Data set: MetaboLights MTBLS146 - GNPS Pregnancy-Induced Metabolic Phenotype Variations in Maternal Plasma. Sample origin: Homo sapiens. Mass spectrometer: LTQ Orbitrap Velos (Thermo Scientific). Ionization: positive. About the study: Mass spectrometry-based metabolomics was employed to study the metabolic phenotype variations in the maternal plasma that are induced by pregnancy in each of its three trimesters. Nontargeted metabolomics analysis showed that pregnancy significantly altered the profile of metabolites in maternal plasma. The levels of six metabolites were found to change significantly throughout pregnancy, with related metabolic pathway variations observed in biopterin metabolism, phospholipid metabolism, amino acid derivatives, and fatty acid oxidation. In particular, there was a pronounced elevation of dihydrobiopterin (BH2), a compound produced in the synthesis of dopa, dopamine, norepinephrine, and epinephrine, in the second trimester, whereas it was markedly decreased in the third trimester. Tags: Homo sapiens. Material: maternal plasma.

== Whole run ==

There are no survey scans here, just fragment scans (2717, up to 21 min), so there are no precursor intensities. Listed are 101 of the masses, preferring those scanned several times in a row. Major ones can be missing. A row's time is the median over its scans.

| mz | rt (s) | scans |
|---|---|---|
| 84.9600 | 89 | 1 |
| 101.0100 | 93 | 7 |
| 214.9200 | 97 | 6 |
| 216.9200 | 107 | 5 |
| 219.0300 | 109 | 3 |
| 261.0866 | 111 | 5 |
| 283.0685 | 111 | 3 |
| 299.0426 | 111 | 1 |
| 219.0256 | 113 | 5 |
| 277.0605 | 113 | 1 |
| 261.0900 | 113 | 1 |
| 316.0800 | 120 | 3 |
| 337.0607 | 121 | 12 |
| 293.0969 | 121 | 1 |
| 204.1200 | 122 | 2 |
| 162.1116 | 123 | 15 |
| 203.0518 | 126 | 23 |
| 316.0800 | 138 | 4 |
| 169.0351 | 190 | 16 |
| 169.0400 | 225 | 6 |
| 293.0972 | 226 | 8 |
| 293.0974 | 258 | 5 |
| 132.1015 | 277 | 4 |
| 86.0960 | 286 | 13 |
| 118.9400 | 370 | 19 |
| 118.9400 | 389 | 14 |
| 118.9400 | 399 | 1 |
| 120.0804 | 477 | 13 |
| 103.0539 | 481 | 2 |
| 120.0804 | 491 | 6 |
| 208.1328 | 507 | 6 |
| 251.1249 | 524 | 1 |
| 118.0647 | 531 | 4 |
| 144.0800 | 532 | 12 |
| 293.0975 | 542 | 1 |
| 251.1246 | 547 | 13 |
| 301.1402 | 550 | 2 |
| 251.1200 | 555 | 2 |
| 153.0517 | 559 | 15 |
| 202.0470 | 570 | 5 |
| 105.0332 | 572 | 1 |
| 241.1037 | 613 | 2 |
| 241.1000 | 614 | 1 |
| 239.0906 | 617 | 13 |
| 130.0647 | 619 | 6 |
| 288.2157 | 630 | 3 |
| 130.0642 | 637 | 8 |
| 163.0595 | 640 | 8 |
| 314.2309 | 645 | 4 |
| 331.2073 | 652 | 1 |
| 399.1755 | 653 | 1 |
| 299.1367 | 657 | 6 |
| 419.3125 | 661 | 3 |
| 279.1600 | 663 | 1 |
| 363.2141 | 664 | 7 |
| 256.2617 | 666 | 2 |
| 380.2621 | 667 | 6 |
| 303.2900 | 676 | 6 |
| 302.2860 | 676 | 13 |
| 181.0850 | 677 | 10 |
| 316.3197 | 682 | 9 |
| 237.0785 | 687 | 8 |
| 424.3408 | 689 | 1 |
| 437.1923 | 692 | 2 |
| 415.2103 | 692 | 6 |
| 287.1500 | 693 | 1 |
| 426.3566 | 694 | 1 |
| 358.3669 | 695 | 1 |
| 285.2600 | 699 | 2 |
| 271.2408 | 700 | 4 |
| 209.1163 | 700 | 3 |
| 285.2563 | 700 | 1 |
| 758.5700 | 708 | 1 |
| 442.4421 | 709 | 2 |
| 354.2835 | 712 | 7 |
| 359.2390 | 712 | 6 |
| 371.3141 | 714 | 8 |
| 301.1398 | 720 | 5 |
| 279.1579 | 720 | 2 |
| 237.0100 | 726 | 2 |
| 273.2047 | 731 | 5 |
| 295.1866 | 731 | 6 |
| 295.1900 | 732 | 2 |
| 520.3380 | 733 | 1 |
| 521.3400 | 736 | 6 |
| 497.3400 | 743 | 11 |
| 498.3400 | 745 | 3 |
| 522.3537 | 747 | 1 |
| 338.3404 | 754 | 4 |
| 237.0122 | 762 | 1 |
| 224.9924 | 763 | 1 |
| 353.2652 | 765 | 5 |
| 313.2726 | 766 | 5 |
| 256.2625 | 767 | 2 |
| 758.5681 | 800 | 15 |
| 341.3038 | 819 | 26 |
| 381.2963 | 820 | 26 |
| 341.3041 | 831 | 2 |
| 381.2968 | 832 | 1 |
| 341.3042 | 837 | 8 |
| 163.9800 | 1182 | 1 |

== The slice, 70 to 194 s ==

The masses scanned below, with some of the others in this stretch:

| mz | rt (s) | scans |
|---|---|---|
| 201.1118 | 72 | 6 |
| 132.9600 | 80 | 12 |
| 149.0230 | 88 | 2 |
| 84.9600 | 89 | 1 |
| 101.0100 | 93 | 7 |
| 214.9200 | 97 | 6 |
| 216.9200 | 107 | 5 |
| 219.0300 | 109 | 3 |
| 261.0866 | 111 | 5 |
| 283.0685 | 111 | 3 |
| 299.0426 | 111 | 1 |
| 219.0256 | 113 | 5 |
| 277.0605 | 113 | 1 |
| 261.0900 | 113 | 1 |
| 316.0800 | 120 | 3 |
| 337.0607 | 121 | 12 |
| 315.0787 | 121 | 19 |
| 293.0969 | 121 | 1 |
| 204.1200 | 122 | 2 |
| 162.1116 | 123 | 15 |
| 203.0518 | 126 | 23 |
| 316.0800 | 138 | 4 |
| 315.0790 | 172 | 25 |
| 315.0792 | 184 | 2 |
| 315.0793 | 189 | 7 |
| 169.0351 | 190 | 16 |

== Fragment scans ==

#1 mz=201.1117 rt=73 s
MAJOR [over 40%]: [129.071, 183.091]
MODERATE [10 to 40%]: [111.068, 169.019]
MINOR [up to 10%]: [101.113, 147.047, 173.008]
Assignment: Best ion formula, uncertain: C10H17O4+. A better scan would help confirm this. Some main peaks are unassigned, so the spectrum may be mixed.

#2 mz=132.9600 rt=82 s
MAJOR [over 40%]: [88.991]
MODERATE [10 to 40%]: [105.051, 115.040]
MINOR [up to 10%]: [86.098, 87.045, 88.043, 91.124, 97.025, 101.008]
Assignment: Reads as inorganic or metal-containing ion. A better scan would help confirm this. (p = 0.78)

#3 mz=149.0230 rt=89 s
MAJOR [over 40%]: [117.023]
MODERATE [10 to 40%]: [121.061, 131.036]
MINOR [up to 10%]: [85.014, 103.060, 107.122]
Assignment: Best ion formula, uncertain: C8H5O3+. A better scan would help confirm this. Some main peaks are unassigned, so the spectrum may be mixed.

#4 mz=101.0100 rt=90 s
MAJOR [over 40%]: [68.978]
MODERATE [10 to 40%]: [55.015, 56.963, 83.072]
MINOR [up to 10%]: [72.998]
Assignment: Reads as inorganic or metal-containing ion. A better scan would help confirm this. (p = 0.73)

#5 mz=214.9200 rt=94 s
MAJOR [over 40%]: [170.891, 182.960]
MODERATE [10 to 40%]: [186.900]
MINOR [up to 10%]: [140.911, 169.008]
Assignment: Reads as inorganic or metal-containing ion. A better scan would help confirm this. (p = 0.78)

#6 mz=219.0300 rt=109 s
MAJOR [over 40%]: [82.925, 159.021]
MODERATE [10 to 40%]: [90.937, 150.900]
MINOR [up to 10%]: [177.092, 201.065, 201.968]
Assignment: Reads as inorganic or metal-containing ion. A better scan would help confirm this. (p = 0.78)

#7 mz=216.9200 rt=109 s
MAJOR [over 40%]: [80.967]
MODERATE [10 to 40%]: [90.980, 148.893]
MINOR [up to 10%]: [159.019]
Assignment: Reads as inorganic or metal-containing ion. (p = 0.80)

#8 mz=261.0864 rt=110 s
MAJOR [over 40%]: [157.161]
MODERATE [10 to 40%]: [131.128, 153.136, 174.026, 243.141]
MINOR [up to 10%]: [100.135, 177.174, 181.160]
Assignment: The ion is C8H18N2NaO4S+. A better scan would help confirm this. Some main peaks are unassigned, so the spectrum may be mixed.

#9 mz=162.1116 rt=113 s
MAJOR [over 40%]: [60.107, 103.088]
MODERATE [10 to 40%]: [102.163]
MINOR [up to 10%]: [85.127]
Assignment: Best ion formula, uncertain: C7H16NO3+. A better scan would help confirm this. Some main peaks are unassigned, so the spectrum may be mixed.

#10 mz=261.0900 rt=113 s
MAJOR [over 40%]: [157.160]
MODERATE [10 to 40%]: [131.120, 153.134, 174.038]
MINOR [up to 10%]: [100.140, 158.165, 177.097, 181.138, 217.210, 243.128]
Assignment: The ion is C8H18N2NaO4S+. A better scan would help confirm this. Some main peaks are unassigned, so the spectrum may be mixed.

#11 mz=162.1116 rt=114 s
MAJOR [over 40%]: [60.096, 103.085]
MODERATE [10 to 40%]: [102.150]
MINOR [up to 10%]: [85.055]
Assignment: The ion is C7H16NO3+. A better scan would help confirm this. Some main peaks are unassigned, so the spectrum may be mixed.

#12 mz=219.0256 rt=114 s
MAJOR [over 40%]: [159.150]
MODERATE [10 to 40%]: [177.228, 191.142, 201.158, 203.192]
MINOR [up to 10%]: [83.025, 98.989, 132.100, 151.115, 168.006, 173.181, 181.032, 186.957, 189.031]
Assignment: Reads as inorganic or metal-containing ion. A better scan would help confirm this. (p = 0.78)

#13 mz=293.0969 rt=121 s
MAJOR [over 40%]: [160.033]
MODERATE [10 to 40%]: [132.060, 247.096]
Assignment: The ion is C10H17N2O8+. A better scan would help confirm this.

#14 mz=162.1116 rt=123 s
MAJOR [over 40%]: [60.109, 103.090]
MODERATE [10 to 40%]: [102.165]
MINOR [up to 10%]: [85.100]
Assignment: Best ion formula, uncertain: C7H16NO3+. A better scan would help confirm this. Some main peaks are unassigned, so the spectrum may be mixed.

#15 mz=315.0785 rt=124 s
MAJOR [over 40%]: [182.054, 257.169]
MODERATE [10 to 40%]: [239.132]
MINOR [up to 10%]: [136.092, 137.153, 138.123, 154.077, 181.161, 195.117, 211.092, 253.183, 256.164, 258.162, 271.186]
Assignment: The ion is C10H16N2NaO8+. A better scan would help confirm this. Some main peaks are unassigned, so the spectrum may be mixed.

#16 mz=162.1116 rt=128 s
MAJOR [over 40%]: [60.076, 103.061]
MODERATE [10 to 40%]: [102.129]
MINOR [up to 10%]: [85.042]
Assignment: Best ion formula, uncertain: C7H16NO3+. A better scan would help confirm this. (p = 0.81)

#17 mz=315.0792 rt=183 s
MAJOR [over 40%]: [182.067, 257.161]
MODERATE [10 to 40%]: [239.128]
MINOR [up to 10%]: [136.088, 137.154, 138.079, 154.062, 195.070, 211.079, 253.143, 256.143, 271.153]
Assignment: Best ion formula, uncertain: C10H16N2NaO8+. A better scan would help confirm this. Some main peaks are unassigned, so the spectrum may be mixed.

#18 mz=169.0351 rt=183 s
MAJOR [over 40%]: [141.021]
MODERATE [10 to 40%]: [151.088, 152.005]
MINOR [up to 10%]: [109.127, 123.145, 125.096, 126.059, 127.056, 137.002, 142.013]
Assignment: Best ion formula, uncertain: C5H5N4O3+. A better scan would help confirm this. Some main peaks are unassigned, so the spectrum may be mixed.

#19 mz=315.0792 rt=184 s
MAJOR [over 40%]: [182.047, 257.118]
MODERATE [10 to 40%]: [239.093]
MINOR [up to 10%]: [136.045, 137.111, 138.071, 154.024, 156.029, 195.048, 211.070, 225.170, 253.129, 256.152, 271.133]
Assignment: Best ion formula, uncertain: C10H16N2NaO8+. A better scan would help confirm this. Some main peaks are unassigned, so the spectrum may be mixed.

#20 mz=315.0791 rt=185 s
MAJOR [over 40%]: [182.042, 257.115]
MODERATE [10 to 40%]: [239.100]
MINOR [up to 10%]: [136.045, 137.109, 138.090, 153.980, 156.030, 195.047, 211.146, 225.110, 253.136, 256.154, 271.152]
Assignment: Best ion formula, uncertain: C10H16N2NaO8+. A better scan would help confirm this. Some main peaks are unassigned, so the spectrum may be mixed.

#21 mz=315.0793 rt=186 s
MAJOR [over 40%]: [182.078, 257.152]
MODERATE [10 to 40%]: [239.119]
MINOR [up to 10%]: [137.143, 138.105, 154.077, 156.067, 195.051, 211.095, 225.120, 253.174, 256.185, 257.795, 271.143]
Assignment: Best ion formula, uncertain: C10H16N2NaO8+. A better scan would help confirm this. Some main peaks are unassigned, so the spectrum may be mixed.

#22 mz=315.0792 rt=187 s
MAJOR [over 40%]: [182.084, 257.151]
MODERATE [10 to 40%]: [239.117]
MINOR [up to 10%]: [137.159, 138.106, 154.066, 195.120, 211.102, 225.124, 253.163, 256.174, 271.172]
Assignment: Best ion formula, uncertain: C10H16N2NaO8+. A better scan would help confirm this. Some main peaks are unassigned, so the spectrum may be mixed.

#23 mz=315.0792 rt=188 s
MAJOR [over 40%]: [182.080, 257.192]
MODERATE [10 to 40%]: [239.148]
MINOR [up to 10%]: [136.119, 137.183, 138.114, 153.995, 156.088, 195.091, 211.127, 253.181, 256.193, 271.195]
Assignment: Best ion formula, uncertain: C10H16N2NaO8+. A better scan would help confirm this. Some main peaks are unassigned, so the spectrum may be mixed.

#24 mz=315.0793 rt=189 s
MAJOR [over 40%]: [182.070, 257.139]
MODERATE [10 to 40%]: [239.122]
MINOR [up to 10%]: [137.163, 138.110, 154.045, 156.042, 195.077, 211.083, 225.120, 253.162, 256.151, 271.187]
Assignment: Best ion formula, uncertain: C10H16N2NaO8+. A better scan would help confirm this. Some main peaks are unassigned, so the spectrum may be mixed.

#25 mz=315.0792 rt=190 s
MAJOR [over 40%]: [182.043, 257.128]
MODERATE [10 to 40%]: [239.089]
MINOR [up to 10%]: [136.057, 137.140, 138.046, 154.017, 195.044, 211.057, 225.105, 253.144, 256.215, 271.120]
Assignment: Best ion formula, uncertain: C10H16N2NaO8+. A better scan would help confirm this. Some main peaks are unassigned, so the spectrum may be mixed.

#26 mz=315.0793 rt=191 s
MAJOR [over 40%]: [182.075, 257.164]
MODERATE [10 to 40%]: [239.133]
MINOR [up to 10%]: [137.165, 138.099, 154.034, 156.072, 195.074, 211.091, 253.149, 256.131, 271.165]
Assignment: Best ion formula, uncertain: C10H16N2NaO8+. A better scan would help confirm this. Some main peaks are unassigned, so the spectrum may be mixed.

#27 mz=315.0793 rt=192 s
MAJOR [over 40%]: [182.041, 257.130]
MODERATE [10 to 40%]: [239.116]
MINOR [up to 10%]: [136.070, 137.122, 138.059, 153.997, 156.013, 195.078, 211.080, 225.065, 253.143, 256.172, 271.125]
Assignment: Best ion formula, uncertain: C10H16N2NaO8+. A better scan would help confirm this. Some main peaks are unassigned, so the spectrum may be mixed.

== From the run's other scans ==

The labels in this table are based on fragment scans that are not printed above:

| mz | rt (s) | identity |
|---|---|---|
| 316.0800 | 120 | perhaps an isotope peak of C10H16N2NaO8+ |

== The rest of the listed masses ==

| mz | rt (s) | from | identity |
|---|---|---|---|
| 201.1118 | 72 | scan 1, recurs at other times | tentatively C10H17O4+ (the spectrum may be mixed) (perhaps background, or a peak's tail) |
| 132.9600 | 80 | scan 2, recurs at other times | probably an inorganic or metal-containing ion (perhaps background, or a peak's tail) |
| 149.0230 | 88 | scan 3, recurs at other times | tentatively C8H5O3+ (the spectrum may be mixed) (perhaps background, or a peak's tail) |
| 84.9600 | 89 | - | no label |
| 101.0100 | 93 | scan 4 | probably an inorganic or metal-containing ion |
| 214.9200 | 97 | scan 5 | probably an inorganic or metal-containing ion |
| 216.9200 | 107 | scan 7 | probably an inorganic or metal-containing ion |
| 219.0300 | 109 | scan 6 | probably an inorganic or metal-containing ion |
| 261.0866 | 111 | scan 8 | probably C8H18N2NaO4S+ (the spectrum may be mixed) |
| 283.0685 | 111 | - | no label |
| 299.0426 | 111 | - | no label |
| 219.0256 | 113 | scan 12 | probably an inorganic or metal-containing ion |
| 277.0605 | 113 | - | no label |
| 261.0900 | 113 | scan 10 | probably C8H18N2NaO4S+ (the spectrum may be mixed) |
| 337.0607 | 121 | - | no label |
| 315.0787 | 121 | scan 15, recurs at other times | probably C10H16N2NaO8+ (the spectrum may be mixed) (perhaps background, or a peak's tail) |
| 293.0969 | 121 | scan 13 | probably C10H17N2O8+ |
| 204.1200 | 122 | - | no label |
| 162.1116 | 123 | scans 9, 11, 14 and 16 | tentatively C7H16NO3+ (the spectrum may be mixed) |
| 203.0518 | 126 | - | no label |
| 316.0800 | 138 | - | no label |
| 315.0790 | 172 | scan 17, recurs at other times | tentatively C10H16N2NaO8+ (the spectrum may be mixed) (perhaps background, or a peak's tail) |
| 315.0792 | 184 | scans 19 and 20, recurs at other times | tentatively C10H16N2NaO8+ (the spectrum may be mixed) (perhaps background, or a peak's tail) |
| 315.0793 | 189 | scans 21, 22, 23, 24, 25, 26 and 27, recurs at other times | tentatively C10H16N2NaO8+ (the spectrum may be mixed) (perhaps background, or a peak's tail) |
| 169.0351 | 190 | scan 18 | tentatively C5H5N4O3+ (the spectrum may be mixed) |